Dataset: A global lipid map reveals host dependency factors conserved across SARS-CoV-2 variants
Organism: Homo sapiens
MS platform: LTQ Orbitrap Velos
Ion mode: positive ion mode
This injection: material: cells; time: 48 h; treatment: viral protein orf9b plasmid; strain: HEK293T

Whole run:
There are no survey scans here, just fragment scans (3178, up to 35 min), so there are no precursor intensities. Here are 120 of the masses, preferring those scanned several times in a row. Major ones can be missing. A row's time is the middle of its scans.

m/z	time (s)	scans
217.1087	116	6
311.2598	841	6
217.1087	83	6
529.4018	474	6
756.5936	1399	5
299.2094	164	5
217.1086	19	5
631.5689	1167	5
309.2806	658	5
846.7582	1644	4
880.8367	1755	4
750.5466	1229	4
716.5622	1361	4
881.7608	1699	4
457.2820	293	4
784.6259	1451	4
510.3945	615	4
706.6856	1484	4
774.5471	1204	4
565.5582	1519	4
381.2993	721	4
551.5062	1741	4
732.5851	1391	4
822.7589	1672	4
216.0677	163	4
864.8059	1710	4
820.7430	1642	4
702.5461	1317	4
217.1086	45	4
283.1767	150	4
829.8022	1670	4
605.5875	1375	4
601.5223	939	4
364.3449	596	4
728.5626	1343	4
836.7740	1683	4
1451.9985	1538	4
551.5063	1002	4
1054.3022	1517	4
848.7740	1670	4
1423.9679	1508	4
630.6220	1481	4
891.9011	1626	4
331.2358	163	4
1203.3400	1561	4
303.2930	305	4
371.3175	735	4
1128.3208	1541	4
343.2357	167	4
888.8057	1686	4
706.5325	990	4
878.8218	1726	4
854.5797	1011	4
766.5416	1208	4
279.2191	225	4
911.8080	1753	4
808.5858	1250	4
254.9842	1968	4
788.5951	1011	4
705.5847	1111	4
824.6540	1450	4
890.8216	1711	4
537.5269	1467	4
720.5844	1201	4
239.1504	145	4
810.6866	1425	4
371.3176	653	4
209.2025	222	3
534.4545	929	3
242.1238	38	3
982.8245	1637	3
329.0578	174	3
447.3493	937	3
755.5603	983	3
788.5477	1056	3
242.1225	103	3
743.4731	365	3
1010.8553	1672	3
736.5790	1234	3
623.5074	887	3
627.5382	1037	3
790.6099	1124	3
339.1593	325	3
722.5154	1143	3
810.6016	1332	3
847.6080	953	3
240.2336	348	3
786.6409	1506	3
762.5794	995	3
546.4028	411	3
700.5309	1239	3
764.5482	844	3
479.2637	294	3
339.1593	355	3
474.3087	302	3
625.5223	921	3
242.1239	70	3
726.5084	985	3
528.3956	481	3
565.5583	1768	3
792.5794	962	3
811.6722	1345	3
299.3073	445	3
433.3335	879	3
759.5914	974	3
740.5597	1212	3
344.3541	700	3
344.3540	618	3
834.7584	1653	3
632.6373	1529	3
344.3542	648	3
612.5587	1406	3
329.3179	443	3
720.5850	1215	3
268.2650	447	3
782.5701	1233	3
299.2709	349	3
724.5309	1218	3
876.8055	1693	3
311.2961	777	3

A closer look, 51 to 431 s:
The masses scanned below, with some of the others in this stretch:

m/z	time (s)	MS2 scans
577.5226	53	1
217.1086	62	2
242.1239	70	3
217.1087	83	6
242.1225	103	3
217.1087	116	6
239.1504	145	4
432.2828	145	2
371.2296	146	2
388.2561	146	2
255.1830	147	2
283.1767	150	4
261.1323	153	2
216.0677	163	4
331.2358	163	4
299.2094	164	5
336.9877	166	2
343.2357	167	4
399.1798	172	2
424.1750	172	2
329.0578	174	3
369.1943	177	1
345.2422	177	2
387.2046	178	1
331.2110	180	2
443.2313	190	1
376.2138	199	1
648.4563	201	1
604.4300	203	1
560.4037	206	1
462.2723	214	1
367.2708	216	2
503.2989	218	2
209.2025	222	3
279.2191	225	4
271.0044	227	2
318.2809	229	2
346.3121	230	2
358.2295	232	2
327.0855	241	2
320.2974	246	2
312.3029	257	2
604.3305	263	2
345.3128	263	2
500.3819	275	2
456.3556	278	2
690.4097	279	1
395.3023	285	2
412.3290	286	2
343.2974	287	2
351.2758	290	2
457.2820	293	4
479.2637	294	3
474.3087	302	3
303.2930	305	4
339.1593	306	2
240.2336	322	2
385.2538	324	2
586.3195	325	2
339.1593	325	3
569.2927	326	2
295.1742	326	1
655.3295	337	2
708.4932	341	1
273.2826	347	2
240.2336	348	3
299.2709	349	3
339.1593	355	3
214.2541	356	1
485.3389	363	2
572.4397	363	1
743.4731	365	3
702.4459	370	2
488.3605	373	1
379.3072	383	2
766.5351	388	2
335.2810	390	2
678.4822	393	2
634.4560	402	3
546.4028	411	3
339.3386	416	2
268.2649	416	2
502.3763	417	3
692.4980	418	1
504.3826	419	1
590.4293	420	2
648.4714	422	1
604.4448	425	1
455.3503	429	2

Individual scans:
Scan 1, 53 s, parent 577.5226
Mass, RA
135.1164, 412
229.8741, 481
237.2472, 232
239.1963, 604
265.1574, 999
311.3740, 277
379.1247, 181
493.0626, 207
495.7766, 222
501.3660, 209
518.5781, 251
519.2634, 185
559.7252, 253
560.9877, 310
Best ion formula, uncertain: C37H69O4+. A better scan would help confirm this. Much of the strong signal is not assigned to this ion.

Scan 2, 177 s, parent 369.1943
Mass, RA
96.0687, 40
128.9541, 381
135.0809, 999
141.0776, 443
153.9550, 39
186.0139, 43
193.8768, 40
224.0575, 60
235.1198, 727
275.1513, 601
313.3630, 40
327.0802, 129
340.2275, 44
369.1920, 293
Best ion formula, uncertain: C20H25N4O3+. Estimated probability 0.68.
Peak formulas, by exact mass: m/z 135.0809 C9H11O+; m/z 141.0776 C5H9N4O+; m/z 235.1198 C11H15N4O2+; m/z 275.1513 C14H19N4O2+; m/z 369.1920 precursor

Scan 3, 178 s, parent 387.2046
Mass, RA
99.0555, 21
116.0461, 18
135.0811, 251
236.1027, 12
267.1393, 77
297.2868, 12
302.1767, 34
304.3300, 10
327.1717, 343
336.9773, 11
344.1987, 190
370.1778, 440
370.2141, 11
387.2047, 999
Ion formula C20H27N4O4+; adduct and structure open. Estimated probability 0.97.
Peak formulas, by exact mass: m/z 99.0555 C4H7N2O+; m/z 135.0811 C9H11O+; m/z 267.1393 C18H19O2+; m/z 302.1767 C18H24NO3+; m/z 327.1717 C19H23N2O3+; m/z 344.1987 C19H26N3O3+; m/z 370.1778 C20H24N3O4+; m/z 387.2047 precursor

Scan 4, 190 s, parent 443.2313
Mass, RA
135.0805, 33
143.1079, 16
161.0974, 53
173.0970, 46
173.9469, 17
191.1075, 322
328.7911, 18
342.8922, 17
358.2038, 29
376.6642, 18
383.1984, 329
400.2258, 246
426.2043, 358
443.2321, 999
Best ion formula, uncertain: C23H31N4O5+. Estimated probability 0.68.
Peak formulas, by exact mass: m/z 135.0805 C9H11O+; m/z 143.1079 C8H15O2+; m/z 161.0974 C11H13O+; m/z 173.0970 C12H13O+; m/z 191.1075 C12H15O2+; m/z 358.2038 C21H28NO4+; m/z 383.1984 C22H27N2O4+; m/z 400.2258 C22H30N3O4+; m/z 426.2043 C23H28N3O5+; m/z 443.2321 precursor

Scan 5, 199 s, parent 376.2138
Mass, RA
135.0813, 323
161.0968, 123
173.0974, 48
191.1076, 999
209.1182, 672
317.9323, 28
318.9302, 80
Level 2: Bisphenol A (2,3-dihydroxypropyl) glycidyl ether | C21H26O5 | [M+NH4]+ | CC(C)(c1ccc(OCC(O)CO)cc1)c1ccc(OCC2CO2)cc1.
Peak formulas, by exact mass: m/z 135.0813 C9H11O+; m/z 161.0968 C11H13O+; m/z 173.0974 C12H13O+; m/z 191.1076 C12H15O2+; m/z 209.1182 C12H17O3+

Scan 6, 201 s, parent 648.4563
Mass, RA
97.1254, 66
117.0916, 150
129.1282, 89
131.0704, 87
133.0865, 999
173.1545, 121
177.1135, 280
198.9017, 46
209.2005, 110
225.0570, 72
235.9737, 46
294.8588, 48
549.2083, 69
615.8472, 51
Likely formula C30H62O13 ([M+NH4]+, ion C30H66NO13+). Estimated probability 0.92. Class: Organooxygen compounds.
Candidates for C30H62O13 [M+NH4]+, with the chance of each: CCCCCCOCCOCCOCCOCCOCCOCCOCCOCCOCCOCCOCCOCCO, p=0.48; CCC(C)CCOCCOCCOCCOCCOCCOCCOCCOCCOCCOCCOCCOCCO (in silico), p=0.03; not listed, p=0.49
Peak formulas, by exact mass: m/z 117.0916 C6H13O2+; m/z 129.1282 C8H17O+; m/z 131.0704 C6H11O3+; m/z 133.0865 C6H13O3+; m/z 173.1545 C10H21O2+; m/z 177.1135 C8H17O4+

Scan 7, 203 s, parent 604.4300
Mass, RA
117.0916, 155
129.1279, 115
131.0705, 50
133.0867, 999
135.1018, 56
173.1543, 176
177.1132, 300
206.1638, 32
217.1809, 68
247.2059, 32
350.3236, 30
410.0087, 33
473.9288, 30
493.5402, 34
Likely formula C28H58O12 ([M+NH4]+, ion C28H62NO12+). Estimated probability 0.97. Class: Organooxygen compounds.
Candidates for C28H58O12 [M+NH4]+, with the chance of each: CCCCCCOCCOCCOCCOCCOCCOCCOCCOCCOCCOCCOCCO, p=0.47; CCC(C)CCOCCOCCOCCOCCOCCOCCOCCOCCOCCOCCOCCO (in silico), p=0.05; not listed, p=0.48
Peak formulas, by exact mass: m/z 117.0916 C6H13O2+; m/z 129.1279 C8H17O+; m/z 131.0705 C6H11O3+; m/z 133.0867 C6H13O3+; m/z 135.1018 C6H15O3+; m/z 173.1543 C10H21O2+; m/z 177.1132 C8H17O4+; m/z 217.1809 C12H25O3+

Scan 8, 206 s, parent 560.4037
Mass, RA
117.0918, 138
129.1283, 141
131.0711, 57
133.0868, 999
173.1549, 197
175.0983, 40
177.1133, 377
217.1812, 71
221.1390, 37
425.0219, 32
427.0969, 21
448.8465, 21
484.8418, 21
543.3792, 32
Likely formula C26H54O11 ([M+NH4]+, ion C26H58NO11+). Estimated probability 0.98. Class: Organooxygen compounds.
Candidates for C26H54O11 [M+NH4]+, with the chance of each: CCCCCCOCCOCCOCCOCCOCCOCCOCCOCCOCCOCCO, p=0.45; CCC(C)CCOCCOCCOCCOCCOCCOCCOCCOCCOCCOCCO (in silico), p=0.05; not listed, p=0.50
Peak formulas, by exact mass: m/z 117.0918 C6H13O2+; m/z 129.1283 C8H17O+; m/z 131.0711 C6H11O3+; m/z 133.0868 C6H13O3+; m/z 173.1549 C10H21O2+; m/z 175.0983 C8H15O4+; m/z 177.1133 C8H17O4+; m/z 217.1812 C12H25O3+

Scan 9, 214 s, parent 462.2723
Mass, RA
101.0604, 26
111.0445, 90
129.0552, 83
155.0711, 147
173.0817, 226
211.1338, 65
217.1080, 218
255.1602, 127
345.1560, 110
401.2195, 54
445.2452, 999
Likely formula C22H36O9 ([M+NH4]+, ion C22H40NO9+). Estimated probability 0.82.
Peak formulas, by exact mass: m/z 111.0445 C6H7O2+; m/z 129.0552 C6H9O3+; m/z 155.0711 C8H11O3+; m/z 173.0817 C8H13O4+; m/z 211.1338 C12H19O3+; m/z 217.1080 C10H17O5+; m/z 255.1602 C14H23O4+; m/z 345.1560 C16H25O8+; m/z 401.2195 C20H33O8+; m/z 445.2452 C22H37O9+

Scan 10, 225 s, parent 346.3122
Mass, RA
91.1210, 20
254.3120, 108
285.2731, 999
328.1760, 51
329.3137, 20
Best ion formula, uncertain: C23H40NO+. Much of the strong signal is not assigned to this ion.

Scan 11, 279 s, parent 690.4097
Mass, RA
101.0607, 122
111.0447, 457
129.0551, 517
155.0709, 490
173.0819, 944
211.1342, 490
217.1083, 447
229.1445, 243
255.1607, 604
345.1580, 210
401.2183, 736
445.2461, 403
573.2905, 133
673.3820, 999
Best ion formula, uncertain: C34H60NO13+. Estimated probability 0.81. Class: Carboxylic acids and derivatives.
Peak formulas, by exact mass: m/z 101.0607 C5H9O2+; m/z 111.0447 C6H7O2+; m/z 129.0551 C6H9O3+; m/z 155.0709 C8H11O3+; m/z 173.0819 C8H13O4+; m/z 211.1342 C12H19O3+; m/z 217.1083 C10H17O5+; m/z 229.1445 C12H21O4+; m/z 255.1607 C14H23O4+; m/z 345.1580 C19H23NO5+•; m/z 401.2183 C20H33O8+; m/z 445.2461 C22H37O9+; m/z 673.3820 C34H57O13+

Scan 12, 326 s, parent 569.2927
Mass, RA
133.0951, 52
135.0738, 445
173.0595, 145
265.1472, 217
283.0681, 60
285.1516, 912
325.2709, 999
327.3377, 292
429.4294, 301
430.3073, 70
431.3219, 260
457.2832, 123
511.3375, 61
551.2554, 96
Best ion formula, uncertain: C36H41O6+. A better scan would help confirm this. Much of the strong signal is not assigned to this ion.

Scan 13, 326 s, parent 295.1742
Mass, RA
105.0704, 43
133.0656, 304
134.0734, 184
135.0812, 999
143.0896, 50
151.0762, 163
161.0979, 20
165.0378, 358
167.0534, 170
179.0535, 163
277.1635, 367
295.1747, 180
Best ion formula, uncertain: C17H27O2S+. Estimated probability 0.79.
Peak formulas, by exact mass: m/z 105.0704 C8H9+; m/z 133.0656 C9H9O+; m/z 134.0734 C9H10O+•; m/z 135.0812 C9H11O+; m/z 143.0896 C8H15S+; m/z 151.0762 C9H11O2+; m/z 165.0378 C9H9OS+; m/z 167.0534 C9H11OS+; m/z 179.0535 C10H11OS+; m/z 277.1635 C17H25OS+; m/z 295.1747 precursor

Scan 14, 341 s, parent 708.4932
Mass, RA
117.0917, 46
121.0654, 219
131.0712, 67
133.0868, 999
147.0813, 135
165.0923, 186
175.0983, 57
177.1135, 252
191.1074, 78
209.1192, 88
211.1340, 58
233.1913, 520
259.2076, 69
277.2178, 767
Likely formula C36H66O12 ([M+NH4]+, ion C36H70NO12+). Estimated probability 0.90.
Candidates for C36H66O12 [M+NH4]+, with the chance of each: Octoxynol-11, CC(C)(C)CC(C)(C)c1ccc(OCCOCCOCCOCCOCCOCCOCCOCCOCCOCCOCCO)cc1, p=0.44; CCCCCCCCc1ccc(OCCOCCOCCOCCOCCOCCOCCOCCOCCOCCOCCO)cc1, p=0.20; not listed, p=0.36
Peak formulas, by exact mass: m/z 117.0917 C6H13O2+; m/z 121.0654 C8H9O+; m/z 131.0712 C6H11O3+; m/z 133.0868 C6H13O3+; m/z 147.0813 C10H11O+; m/z 165.0923 C10H13O2+; m/z 175.0983 C8H15O4+; m/z 177.1135 C8H17O4+; m/z 191.1074 C12H15O2+; m/z 209.1192 C12H17O3+; m/z 211.1340 C12H19O3+; m/z 233.1913 C16H25O+; m/z 259.2076 C18H27O+; m/z 277.2178 C18H29O2+

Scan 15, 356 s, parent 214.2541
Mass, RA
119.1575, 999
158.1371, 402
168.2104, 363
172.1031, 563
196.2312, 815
Ion formula C14H32N+; adduct and structure open. Much of the strong signal is not assigned to this ion.

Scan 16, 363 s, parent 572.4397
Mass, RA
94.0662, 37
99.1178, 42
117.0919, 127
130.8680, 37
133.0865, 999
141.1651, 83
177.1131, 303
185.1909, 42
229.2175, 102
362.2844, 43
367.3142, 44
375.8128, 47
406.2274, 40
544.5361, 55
Likely formula C28H58O10 ([M+NH4]+, ion C28H62NO10+). Estimated probability 0.97. Class: Organooxygen compounds.
Candidates for C28H58O10 [M+NH4]+, with the chance of each: CCCCCCCCCCOCCOCCOCCOCCOCCOCCOCCOCCOCCO, p=0.50; CC(C)CCCCCCCOCCOCCOCCOCCOCCOCCOCCOCCOCCO, p=0.05; not listed, p=0.45
Peak formulas, by exact mass: m/z 99.1178 C7H15+; m/z 117.0919 C6H13O2+; m/z 133.0865 C6H13O3+; m/z 141.1651 C10H21+; m/z 177.1131 C8H17O4+; m/z 185.1909 C12H25O+; m/z 229.2175 C14H29O2+

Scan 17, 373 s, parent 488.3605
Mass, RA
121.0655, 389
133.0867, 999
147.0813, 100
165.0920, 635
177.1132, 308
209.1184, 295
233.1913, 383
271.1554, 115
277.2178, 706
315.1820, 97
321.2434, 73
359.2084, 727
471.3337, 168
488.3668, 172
Ion formula C26H50NO7+; adduct and structure open. Estimated probability 1.00. Class: Benzene and substituted derivatives.
Peak formulas, by exact mass: m/z 121.0655 C8H9O+; m/z 147.0813 C10H11O+; m/z 165.0920 C10H13O2+; m/z 209.1184 C12H17O3+; m/z 233.1913 C16H25O+; m/z 271.1554 C14H23O5+; m/z 315.1820 C16H27O6+; m/z 359.2084 C18H31O7+; m/z 471.3337 C26H47O7+; m/z 488.3668 precursor

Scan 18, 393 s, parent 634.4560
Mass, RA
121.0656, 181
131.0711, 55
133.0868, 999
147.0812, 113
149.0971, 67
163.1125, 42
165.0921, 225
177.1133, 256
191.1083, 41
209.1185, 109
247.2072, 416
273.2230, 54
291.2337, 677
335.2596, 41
[M+NH4]+ of C33H60O10; best candidate, uncertain: Nonoxynol-9, CCCCCCCCCc1ccc(OCCOCCOCCOCCOCCOCCOCCOCCOCCO)cc1. Estimated probability 0.52. Class: Phenol ethers.
Candidates for C33H60O10 [M+NH4]+, with the chance of each: Nonoxynol-9, CCCCCCCCCc1ccc(OCCOCCOCCOCCOCCOCCOCCOCCOCCO)cc1, p=0.52; CCC(C)CCC(CC)c1ccc(OCCOCCOCCOCCOCCOCCOCCOCCOCCO)cc1, p=0.07; CCC(C)CC(C)(CC)c1ccc(OCCOCCOCCOCCOCCOCCOCCOCCOCCO)cc1, p=0.06; CCCCCCC(C)(C)c1ccc(OCCOCCOCCOCCOCCOCCOCCOCCOCCO)cc1, p=0.05; not listed, p=0.30
Peak formulas, by exact mass: m/z 121.0656 C8H9O+; m/z 131.0711 C6H11O3+; m/z 133.0868 C6H13O3+; m/z 147.0812 C10H11O+; m/z 149.0971 C10H13O+; m/z 163.1125 C11H15O+; m/z 165.0921 C10H13O2+; m/z 177.1133 C8H17O4+; m/z 191.1083 C12H15O2+; m/z 209.1185 C12H17O3+; m/z 247.2072 C17H27O+; m/z 273.2230 C19H29O+; m/z 291.2337 C19H31O2+; m/z 335.2596 C21H35O3+

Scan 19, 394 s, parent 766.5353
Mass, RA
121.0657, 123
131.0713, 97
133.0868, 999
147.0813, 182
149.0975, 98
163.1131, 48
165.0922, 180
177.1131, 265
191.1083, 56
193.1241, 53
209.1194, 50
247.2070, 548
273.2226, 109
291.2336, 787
Tentatively CCCCCCCCCc1ccc(OCCOCCOCCOCCOCCOCCOCCOCCOCCOCCOCCOCCO)cc1 or a related isomer (C39H72O13, [M+NH4]+). Estimated probability 0.52. Class: Phenol ethers.
Candidates for C39H72O13 [M+NH4]+, with the chance of each: CCCCCCCCCc1ccc(OCCOCCOCCOCCOCCOCCOCCOCCOCCOCCOCCOCCO)cc1, p=0.36; CCC(C)CCC(CC)c1ccc(OCCOCCOCCOCCOCCOCCOCCOCCOCCOCCOCCOCCO)cc1, p=0.04; CCCCCCC(C)(C)c1ccc(OCCOCCOCCOCCOCCOCCOCCOCCOCCOCCOCCOCCO)cc1, p=0.03; not listed, p=0.57
Peak formulas, by exact mass: m/z 121.0657 C8H9O+; m/z 131.0713 C6H11O3+; m/z 133.0868 C6H13O3+; m/z 147.0813 C10H11O+; m/z 149.0975 C10H13O+; m/z 163.1131 C11H15O+; m/z 165.0922 C10H13O2+; m/z 177.1131 C8H17O4+; m/z 191.1083 C12H15O2+; m/z 193.1241 C12H17O2+; m/z 247.2070 C17H27O+; m/z 273.2226 C19H29O+; m/z 291.2336 C19H31O2+

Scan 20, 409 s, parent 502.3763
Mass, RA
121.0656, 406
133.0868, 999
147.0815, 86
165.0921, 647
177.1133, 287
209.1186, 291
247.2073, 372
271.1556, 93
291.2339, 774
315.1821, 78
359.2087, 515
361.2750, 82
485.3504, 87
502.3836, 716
Tentatively CCCCCCCCCc1ccc(OCCOCCOCCOCCOCCOCCO)cc1 or a related isomer (C27H48O7, [M+NH4]+). Estimated probability 0.52. Class: Benzene and substituted derivatives.
Candidates for C27H48O7 [M+NH4]+, with the chance of each: CCCCCCCCCc1ccc(OCCOCCOCCOCCOCCOCCO)cc1, p=0.37; CCCCCCC(C)(C)c1ccc(OCCOCCOCCOCCOCCOCCO)cc1, p=0.29; CCC(C)CCC(CC)c1ccc(OCCOCCOCCOCCOCCOCCO)cc1, p=0.04; not listed, p=0.30
Peak formulas, by exact mass: m/z 121.0656 C8H9O+; m/z 147.0815 C10H11O+; m/z 165.0921 C10H13O2+; m/z 209.1186 C12H17O3+; m/z 247.2073 C17H27O+; m/z 271.1556 C14H23O5+; m/z 315.1821 C16H27O6+; m/z 359.2087 C18H31O7+; m/z 485.3504 C27H49O7+

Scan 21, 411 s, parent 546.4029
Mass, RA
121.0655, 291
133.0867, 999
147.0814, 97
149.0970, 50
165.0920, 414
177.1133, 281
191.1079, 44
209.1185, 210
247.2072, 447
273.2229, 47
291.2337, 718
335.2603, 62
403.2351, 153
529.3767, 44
Tentatively CCCCCCCCCc1ccc(OCCOCCOCCOCCOCCOCCOCCO)cc1 or a related isomer (C29H52O8, [M+NH4]+). Estimated probability 0.51.
Candidates for C29H52O8 [M+NH4]+, with the chance of each: CCCCCCCCCc1ccc(OCCOCCOCCOCCOCCOCCOCCO)cc1, p=0.21; CCCCCCC(C)(C)c1ccc(OCCOCCOCCOCCOCCOCCOCCO)cc1, p=0.17; not listed, p=0.62
Peak formulas, by exact mass: m/z 121.0655 C8H9O+; m/z 147.0814 C10H11O+; m/z 149.0970 C10H13O+; m/z 165.0920 C10H13O2+; m/z 191.1079 C12H15O2+; m/z 209.1185 C12H17O3+; m/z 247.2072 C17H27O+; m/z 273.2229 C19H29O+; m/z 291.2337 C19H31O2+; m/z 403.2351 C20H35O8+; m/z 529.3767 C29H53O8+

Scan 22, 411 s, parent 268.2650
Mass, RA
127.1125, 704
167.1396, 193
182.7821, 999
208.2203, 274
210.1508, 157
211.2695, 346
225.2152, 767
Best ion formula, uncertain: C17H34NO+. A better scan would help confirm this. Much of the strong signal is not assigned to this ion.

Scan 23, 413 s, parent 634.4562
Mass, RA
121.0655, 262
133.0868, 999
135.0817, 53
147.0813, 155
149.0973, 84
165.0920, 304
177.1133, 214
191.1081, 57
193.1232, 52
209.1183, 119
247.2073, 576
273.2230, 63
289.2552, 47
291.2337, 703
[M+NH4]+ of C33H60O10; best candidate, uncertain: Nonoxynol-9, CCCCCCCCCc1ccc(OCCOCCOCCOCCOCCOCCOCCOCCOCCO)cc1. Estimated probability 0.52. Class: Phenol ethers.
Candidates for C33H60O10 [M+NH4]+, with the chance of each: Nonoxynol-9, CCCCCCCCCc1ccc(OCCOCCOCCOCCOCCOCCOCCOCCOCCO)cc1, p=0.52; CCC(C)CCC(CC)c1ccc(OCCOCCOCCOCCOCCOCCOCCOCCOCCO)cc1, p=0.07; CCC(C)CC(C)(CC)c1ccc(OCCOCCOCCOCCOCCOCCOCCOCCOCCO)cc1, p=0.06; CCCCCCC(C)(C)c1ccc(OCCOCCOCCOCCOCCOCCOCCOCCOCCO)cc1, p=0.05; not listed, p=0.30
Peak formulas, by exact mass: m/z 121.0655 C8H9O+; m/z 133.0868 C6H13O3+; m/z 135.0817 C9H11O+; m/z 147.0813 C10H11O+; m/z 149.0973 C10H13O+; m/z 165.0920 C10H13O2+; m/z 177.1133 C8H17O4+; m/z 191.1081 C12H15O2+; m/z 193.1232 C12H17O2+; m/z 209.1183 C12H17O3+; m/z 247.2073 C17H27O+; m/z 273.2230 C19H29O+; m/z 289.2552 C20H33O+; m/z 291.2337 C19H31O2+

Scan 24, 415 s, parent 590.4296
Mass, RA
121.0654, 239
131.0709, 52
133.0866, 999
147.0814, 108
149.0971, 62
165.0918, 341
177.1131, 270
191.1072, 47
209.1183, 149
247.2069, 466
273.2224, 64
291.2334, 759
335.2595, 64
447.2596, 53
Tentatively CCCCCCCCCc1ccc(OCCOCCOCCOCCOCCOCCOCCOCCO)cc1 or a related isomer (C31H56O9, [M+NH4]+). Estimated probability 0.52.
Candidates for C31H56O9 [M+NH4]+, with the chance of each: CCCCCCCCCc1ccc(OCCOCCOCCOCCOCCOCCOCCOCCO)cc1, p=0.32; CCCCCCC(C)(C)c1ccc(OCCOCCOCCOCCOCCOCCOCCOCCO)cc1, p=0.06; CCC(C)CCC(CC)c1ccc(OCCOCCOCCOCCOCCOCCOCCOCCO)cc1, p=0.04; CCCCC(CCCC)c1ccc(OCCOCCOCCOCCOCCOCCOCCOCCO)cc1, p=0.04; CCCCCC(C)(CC)c1ccc(OCCOCCOCCOCCOCCOCCOCCOCCO)cc1, p=0.03; not listed, p=0.51
Peak formulas, by exact mass: m/z 121.0654 C8H9O+; m/z 131.0709 C6H11O3+; m/z 147.0814 C10H11O+; m/z 149.0971 C10H13O+; m/z 165.0918 C10H13O2+; m/z 191.1072 C12H15O2+; m/z 209.1183 C12H17O3+; m/z 247.2069 C17H27O+; m/z 273.2224 C19H29O+; m/z 291.2334 C19H31O2+

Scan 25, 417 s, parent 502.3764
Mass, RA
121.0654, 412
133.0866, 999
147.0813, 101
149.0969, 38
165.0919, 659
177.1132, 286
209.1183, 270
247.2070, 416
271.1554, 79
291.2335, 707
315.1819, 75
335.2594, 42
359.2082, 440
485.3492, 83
Tentatively CCCCCCCCCc1ccc(OCCOCCOCCOCCOCCOCCO)cc1 or a related isomer (C27H48O7, [M+NH4]+). Estimated probability 0.52. Class: Benzene and substituted derivatives.
Candidates for C27H48O7 [M+NH4]+, with the chance of each: CCCCCCCCCc1ccc(OCCOCCOCCOCCOCCOCCO)cc1, p=0.37; CCCCCCC(C)(C)c1ccc(OCCOCCOCCOCCOCCOCCO)cc1, p=0.29; CCC(C)CCC(CC)c1ccc(OCCOCCOCCOCCOCCOCCO)cc1, p=0.04; not listed, p=0.30
Peak formulas, by exact mass: m/z 121.0654 C8H9O+; m/z 147.0813 C10H11O+; m/z 165.0919 C10H13O2+; m/z 209.1183 C12H17O3+; m/z 247.2070 C17H27O+; m/z 271.1554 C14H23O5+; m/z 315.1819 C16H27O6+; m/z 359.2082 C18H31O7+; m/z 485.3492 C27H49O7+

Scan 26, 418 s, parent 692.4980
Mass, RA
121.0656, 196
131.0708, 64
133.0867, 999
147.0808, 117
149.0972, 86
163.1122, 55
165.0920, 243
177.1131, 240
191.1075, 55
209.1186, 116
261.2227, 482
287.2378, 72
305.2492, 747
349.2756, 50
Likely formula C36H66O11 ([M+NH4]+, ion C36H70NO11+). Estimated probability 0.92.
Candidates for C36H66O11 [M+NH4]+, with the chance of each: CCCCCCCCCCc1ccc(OCCOCCOCCOCCOCCOCCOCCOCCOCCOCCO)cc1 (in silico), p=0.19; CCCCCCCCCCc1ccccc1OCCOCCOCCOCCOCCOCCOCCOCCOCCOCCO, p=0.04; not listed, p=0.77
Peak formulas, by exact mass: m/z 121.0656 C8H9O+; m/z 131.0708 C6H11O3+; m/z 133.0867 C6H13O3+; m/z 147.0808 C10H11O+; m/z 149.0972 C10H13O+; m/z 163.1122 C11H15O+; m/z 165.0920 C10H13O2+; m/z 177.1131 C8H17O4+; m/z 191.1075 C12H15O2+; m/z 209.1186 C12H17O3+; m/z 261.2227 C18H29O+; m/z 287.2378 C20H31O+; m/z 305.2492 C20H33O2+; m/z 349.2756 C22H37O3+

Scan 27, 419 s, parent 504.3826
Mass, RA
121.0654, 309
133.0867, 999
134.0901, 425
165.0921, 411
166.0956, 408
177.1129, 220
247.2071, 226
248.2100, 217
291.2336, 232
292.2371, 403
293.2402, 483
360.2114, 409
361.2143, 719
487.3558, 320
Mass differences fit NH3 to 487.3558. Small ions: 165.0921 C10H13O2+, 133.0867 C6H13O3+, 121.0654 C8H9O+. No confident formula. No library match.

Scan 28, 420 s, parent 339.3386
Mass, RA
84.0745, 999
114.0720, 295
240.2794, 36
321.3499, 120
Best ion formula, uncertain: C21H43N2O+. A better scan would help confirm this. Much of the strong signal is not assigned to this ion.

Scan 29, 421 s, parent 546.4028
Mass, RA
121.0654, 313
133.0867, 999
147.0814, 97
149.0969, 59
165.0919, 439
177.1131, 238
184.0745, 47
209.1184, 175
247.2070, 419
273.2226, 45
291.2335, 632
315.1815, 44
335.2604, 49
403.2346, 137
Tentatively CCCCCCCCCc1ccc(OCCOCCOCCOCCOCCOCCOCCO)cc1 or a related isomer (C29H52O8, [M+NH4]+). Estimated probability 0.51.
Candidates for C29H52O8 [M+NH4]+, with the chance of each: CCCCCCCCCc1ccc(OCCOCCOCCOCCOCCOCCOCCO)cc1, p=0.21; CCCCCCC(C)(C)c1ccc(OCCOCCOCCOCCOCCOCCOCCO)cc1, p=0.17; not listed, p=0.62
Peak formulas, by exact mass: m/z 121.0654 C8H9O+; m/z 147.0814 C10H11O+; m/z 149.0969 C10H13O+; m/z 165.0919 C10H13O2+; m/z 209.1184 C12H17O3+; m/z 247.2070 C17H27O+; m/z 273.2226 C19H29O+; m/z 291.2335 C19H31O2+; m/z 315.1815 C16H27O6+; m/z 403.2346 C20H35O8+

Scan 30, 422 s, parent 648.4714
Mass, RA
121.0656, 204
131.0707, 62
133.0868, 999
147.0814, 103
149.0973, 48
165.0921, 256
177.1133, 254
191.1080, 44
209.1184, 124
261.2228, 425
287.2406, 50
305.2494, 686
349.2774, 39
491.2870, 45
Likely formula C34H62O10 ([M+NH4]+, ion C34H66NO10+). Estimated probability 0.96.
Candidates for C34H62O10 [M+NH4]+, with the chance of each: CCCCCCCCCCc1ccc(OCCOCCOCCOCCOCCOCCOCCOCCOCCO)cc1 (in silico), p=0.15; not listed, p=0.85
Peak formulas, by exact mass: m/z 121.0656 C8H9O+; m/z 131.0707 C6H11O3+; m/z 147.0814 C10H11O+; m/z 149.0973 C10H13O+; m/z 165.0921 C10H13O2+; m/z 191.1080 C12H15O2+; m/z 209.1184 C12H17O3+; m/z 261.2228 C18H29O+; m/z 305.2494 C20H33O2+; m/z 491.2870 C24H43O10+

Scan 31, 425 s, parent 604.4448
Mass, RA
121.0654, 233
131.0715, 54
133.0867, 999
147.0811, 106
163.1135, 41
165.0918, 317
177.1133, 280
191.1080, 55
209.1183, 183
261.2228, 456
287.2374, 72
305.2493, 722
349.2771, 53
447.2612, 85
Likely formula C32H58O9 ([M+NH4]+, ion C32H62NO9+). Estimated probability 0.93.
Candidates for C32H58O9 [M+NH4]+, with the chance of each: CCCCCCCCCCc1ccc(OCCOCCOCCOCCOCCOCCOCCOCCO)cc1 (in silico), p=0.07; CCCCCCCC(C)(C)c1ccc(OCCOCCOCCOCCOCCOCCOCCOCCO)cc1 (in silico), p=0.04; not listed, p=0.89
Peak formulas, by exact mass: m/z 121.0654 C8H9O+; m/z 131.0715 C6H11O3+; m/z 147.0811 C10H11O+; m/z 163.1135 C11H15O+; m/z 165.0918 C10H13O2+; m/z 191.1080 C12H15O2+; m/z 209.1183 C12H17O3+; m/z 261.2228 C18H29O+; m/z 305.2493 C20H33O2+; m/z 447.2612 C22H39O9+

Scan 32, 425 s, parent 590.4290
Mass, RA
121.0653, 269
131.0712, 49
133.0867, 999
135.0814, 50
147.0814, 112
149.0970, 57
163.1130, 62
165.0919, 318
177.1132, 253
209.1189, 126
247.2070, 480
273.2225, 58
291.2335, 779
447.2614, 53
Tentatively CCCCCCCCCc1ccc(OCCOCCOCCOCCOCCOCCOCCOCCO)cc1 or a related isomer (C31H56O9, [M+NH4]+). Estimated probability 0.52.
Candidates for C31H56O9 [M+NH4]+, with the chance of each: CCCCCCCCCc1ccc(OCCOCCOCCOCCOCCOCCOCCOCCO)cc1, p=0.32; CCCCCCC(C)(C)c1ccc(OCCOCCOCCOCCOCCOCCOCCOCCO)cc1, p=0.06; CCC(C)CCC(CC)c1ccc(OCCOCCOCCOCCOCCOCCOCCOCCO)cc1, p=0.04; CCCCC(CCCC)c1ccc(OCCOCCOCCOCCOCCOCCOCCOCCO)cc1, p=0.04; CCCCCC(C)(CC)c1ccc(OCCOCCOCCOCCOCCOCCOCCOCCO)cc1, p=0.03; not listed, p=0.51
Peak formulas, by exact mass: m/z 121.0653 C8H9O+; m/z 131.0712 C6H11O3+; m/z 135.0814 C9H11O+; m/z 147.0814 C10H11O+; m/z 149.0970 C10H13O+; m/z 163.1130 C11H15O+; m/z 165.0919 C10H13O2+; m/z 209.1189 C12H17O3+; m/z 247.2070 C17H27O+; m/z 273.2225 C19H29O+; m/z 291.2335 C19H31O2+; m/z 447.2614 C22H39O9+

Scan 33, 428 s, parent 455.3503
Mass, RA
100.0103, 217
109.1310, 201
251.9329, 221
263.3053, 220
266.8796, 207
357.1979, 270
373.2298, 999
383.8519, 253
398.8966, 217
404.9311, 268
Ion formula C25H47N2O5+; adduct and structure open. This ion alone may not settle the call.

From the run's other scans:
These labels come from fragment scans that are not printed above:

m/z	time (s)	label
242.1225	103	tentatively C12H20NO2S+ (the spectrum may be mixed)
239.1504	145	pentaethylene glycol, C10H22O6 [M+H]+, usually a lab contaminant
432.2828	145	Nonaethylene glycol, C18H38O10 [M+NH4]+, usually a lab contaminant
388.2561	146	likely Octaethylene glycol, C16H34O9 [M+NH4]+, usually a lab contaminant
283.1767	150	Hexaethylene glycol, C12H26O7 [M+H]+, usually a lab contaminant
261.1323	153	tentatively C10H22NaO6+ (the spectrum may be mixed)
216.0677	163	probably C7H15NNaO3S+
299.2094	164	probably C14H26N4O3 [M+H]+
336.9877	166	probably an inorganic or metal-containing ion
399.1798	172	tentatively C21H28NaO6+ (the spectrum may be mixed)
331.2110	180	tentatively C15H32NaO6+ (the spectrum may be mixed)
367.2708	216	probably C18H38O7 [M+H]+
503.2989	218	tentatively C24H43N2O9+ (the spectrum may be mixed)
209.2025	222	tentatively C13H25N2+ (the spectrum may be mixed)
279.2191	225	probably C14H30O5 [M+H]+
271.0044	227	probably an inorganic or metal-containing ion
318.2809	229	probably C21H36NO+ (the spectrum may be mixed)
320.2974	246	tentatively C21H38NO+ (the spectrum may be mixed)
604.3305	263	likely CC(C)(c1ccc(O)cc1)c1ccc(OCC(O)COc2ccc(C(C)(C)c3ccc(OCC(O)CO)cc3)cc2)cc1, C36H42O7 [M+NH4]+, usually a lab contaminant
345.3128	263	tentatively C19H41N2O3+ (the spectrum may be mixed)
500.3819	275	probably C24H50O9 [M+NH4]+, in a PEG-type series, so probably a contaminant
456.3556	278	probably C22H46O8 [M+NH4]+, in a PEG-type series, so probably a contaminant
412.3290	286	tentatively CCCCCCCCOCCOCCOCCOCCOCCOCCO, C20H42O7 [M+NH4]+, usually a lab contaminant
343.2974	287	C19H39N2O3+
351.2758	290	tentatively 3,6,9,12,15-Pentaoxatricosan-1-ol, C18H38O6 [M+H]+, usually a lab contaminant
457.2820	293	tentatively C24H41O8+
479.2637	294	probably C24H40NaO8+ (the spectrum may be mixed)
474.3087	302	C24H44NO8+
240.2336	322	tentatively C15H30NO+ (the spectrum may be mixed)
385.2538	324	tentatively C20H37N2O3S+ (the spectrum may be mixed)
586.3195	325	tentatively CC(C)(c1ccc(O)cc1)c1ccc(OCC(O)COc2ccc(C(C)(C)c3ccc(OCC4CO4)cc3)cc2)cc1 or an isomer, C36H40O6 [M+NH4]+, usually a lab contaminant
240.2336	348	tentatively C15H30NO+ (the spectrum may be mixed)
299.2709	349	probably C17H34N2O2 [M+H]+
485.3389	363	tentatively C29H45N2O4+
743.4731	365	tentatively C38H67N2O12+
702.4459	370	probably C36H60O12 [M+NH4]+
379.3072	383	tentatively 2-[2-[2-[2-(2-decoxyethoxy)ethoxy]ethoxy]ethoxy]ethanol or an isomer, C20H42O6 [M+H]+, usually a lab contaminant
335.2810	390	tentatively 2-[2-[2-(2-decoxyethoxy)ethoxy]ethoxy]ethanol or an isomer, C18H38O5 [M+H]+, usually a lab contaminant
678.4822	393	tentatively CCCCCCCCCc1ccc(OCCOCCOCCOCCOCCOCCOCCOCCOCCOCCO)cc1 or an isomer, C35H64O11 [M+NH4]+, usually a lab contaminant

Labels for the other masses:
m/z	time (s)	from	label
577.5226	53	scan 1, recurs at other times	tentatively C37H69O4+ (the spectrum may be mixed) (perhaps background, or a peak's tail)
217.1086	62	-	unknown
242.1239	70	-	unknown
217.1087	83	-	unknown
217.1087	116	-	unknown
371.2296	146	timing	probably [M+H]+ of the molecule that gives 388.2561 (likely Octaethylene glycol), usually a lab contaminant
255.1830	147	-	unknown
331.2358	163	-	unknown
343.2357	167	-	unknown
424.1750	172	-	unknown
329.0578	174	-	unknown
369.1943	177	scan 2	tentatively C20H25N4O3+
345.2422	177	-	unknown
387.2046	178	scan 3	C20H27N4O4+
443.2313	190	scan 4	tentatively C23H31N4O5+
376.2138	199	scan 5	putatively Bisphenol A (2,3-dihydroxypropyl) glycidyl ether, C21H26O5 [M+NH4]+, usually a lab contaminant
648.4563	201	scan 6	probably C30H62O13 [M+NH4]+, in a PEG-type series, so probably a contaminant
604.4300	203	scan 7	probably C28H58O12 [M+NH4]+, in a PEG-type series, so probably a contaminant
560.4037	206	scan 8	probably C26H54O11 [M+NH4]+, in a PEG-type series, so probably a contaminant
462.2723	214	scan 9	probably C22H36O9 [M+NH4]+
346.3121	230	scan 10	tentatively C23H40NO+ (the spectrum may be mixed)
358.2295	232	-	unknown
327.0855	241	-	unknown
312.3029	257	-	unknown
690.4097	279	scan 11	tentatively C34H60NO13+
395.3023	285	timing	probably [M+H]+ of the molecule that gives 412.3290 (tentatively CCCCCCCCOCCOCCOCCOCCOCCOCCO), usually a lab contaminant
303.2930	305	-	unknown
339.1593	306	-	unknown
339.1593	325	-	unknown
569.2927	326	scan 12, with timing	probably [M+H]+ of the molecule that gives 586.3195 (C36H40O6), usually a lab contaminant
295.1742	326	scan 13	tentatively C17H27O2S+
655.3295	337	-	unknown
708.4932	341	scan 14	probably C36H66O12 [M+NH4]+, in a PEG-type series, so probably a contaminant
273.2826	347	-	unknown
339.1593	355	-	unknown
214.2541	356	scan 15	probably C14H32N+ (the spectrum may be mixed)
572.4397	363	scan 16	probably C28H58O10 [M+NH4]+
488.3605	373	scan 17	C26H50NO7+, in a PEG-type series, so probably a contaminant
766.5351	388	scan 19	tentatively CCCCCCCCCc1ccc(OCCOCCOCCOCCOCCOCCOCCOCCOCCOCCOCCOCCO)cc1 or an isomer, C39H72O13 [M+NH4]+, usually a lab contaminant
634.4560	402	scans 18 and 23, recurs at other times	tentatively Nonoxynol-9, C33H60O10 [M+NH4]+, usually a lab contaminant (perhaps background, or a peak's tail)
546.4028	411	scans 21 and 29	tentatively CCCCCCCCCc1ccc(OCCOCCOCCOCCOCCOCCOCCO)cc1 or an isomer, C29H52O8 [M+NH4]+, usually a lab contaminant
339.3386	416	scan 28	tentatively C21H43N2O+ (the spectrum may be mixed)
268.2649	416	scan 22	tentatively C17H34NO+ (the spectrum may be mixed)
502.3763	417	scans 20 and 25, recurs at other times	tentatively CCCCCCCCCc1ccc(OCCOCCOCCOCCOCCOCCO)cc1 or an isomer, C27H48O7 [M+NH4]+, usually a lab contaminant (perhaps background, or a peak's tail)
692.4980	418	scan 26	probably C36H66O11 [M+NH4]+
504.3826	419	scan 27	unknown
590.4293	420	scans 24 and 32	tentatively CCCCCCCCCc1ccc(OCCOCCOCCOCCOCCOCCOCCOCCO)cc1 or an isomer, C31H56O9 [M+NH4]+, usually a lab contaminant
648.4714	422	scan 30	probably C34H62O10 [M+NH4]+
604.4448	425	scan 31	probably C32H58O9 [M+NH4]+
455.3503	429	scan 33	probably C25H47N2O5+

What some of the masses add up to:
- At 146 s, 2 masses probably come from one molecule, likely Octaethylene glycol (C16H34O9), usually a lab contaminant: 388.2561 [M+NH4]+ and 371.2296 [M+H]+.
- At 286 s, 2 masses probably come from one molecule, tentatively CCCCCCCCOCCOCCOCCOCCOCCOCCO (C20H42O7), usually a lab contaminant: 412.3290 [M+NH4]+ and 395.3023 [M+H]+.
- At 325 s, 2 masses probably come from one molecule, tentatively CC(C)(c1ccc(O)cc1)c1ccc(OCC(O)COc2ccc(C(C)(C)c3ccc(OCC4CO4)cc3)cc2)cc1 or an isomer (C36H40O6), usually a lab contaminant: 586.3195 [M+NH4]+ and 569.2927 [M+H]+.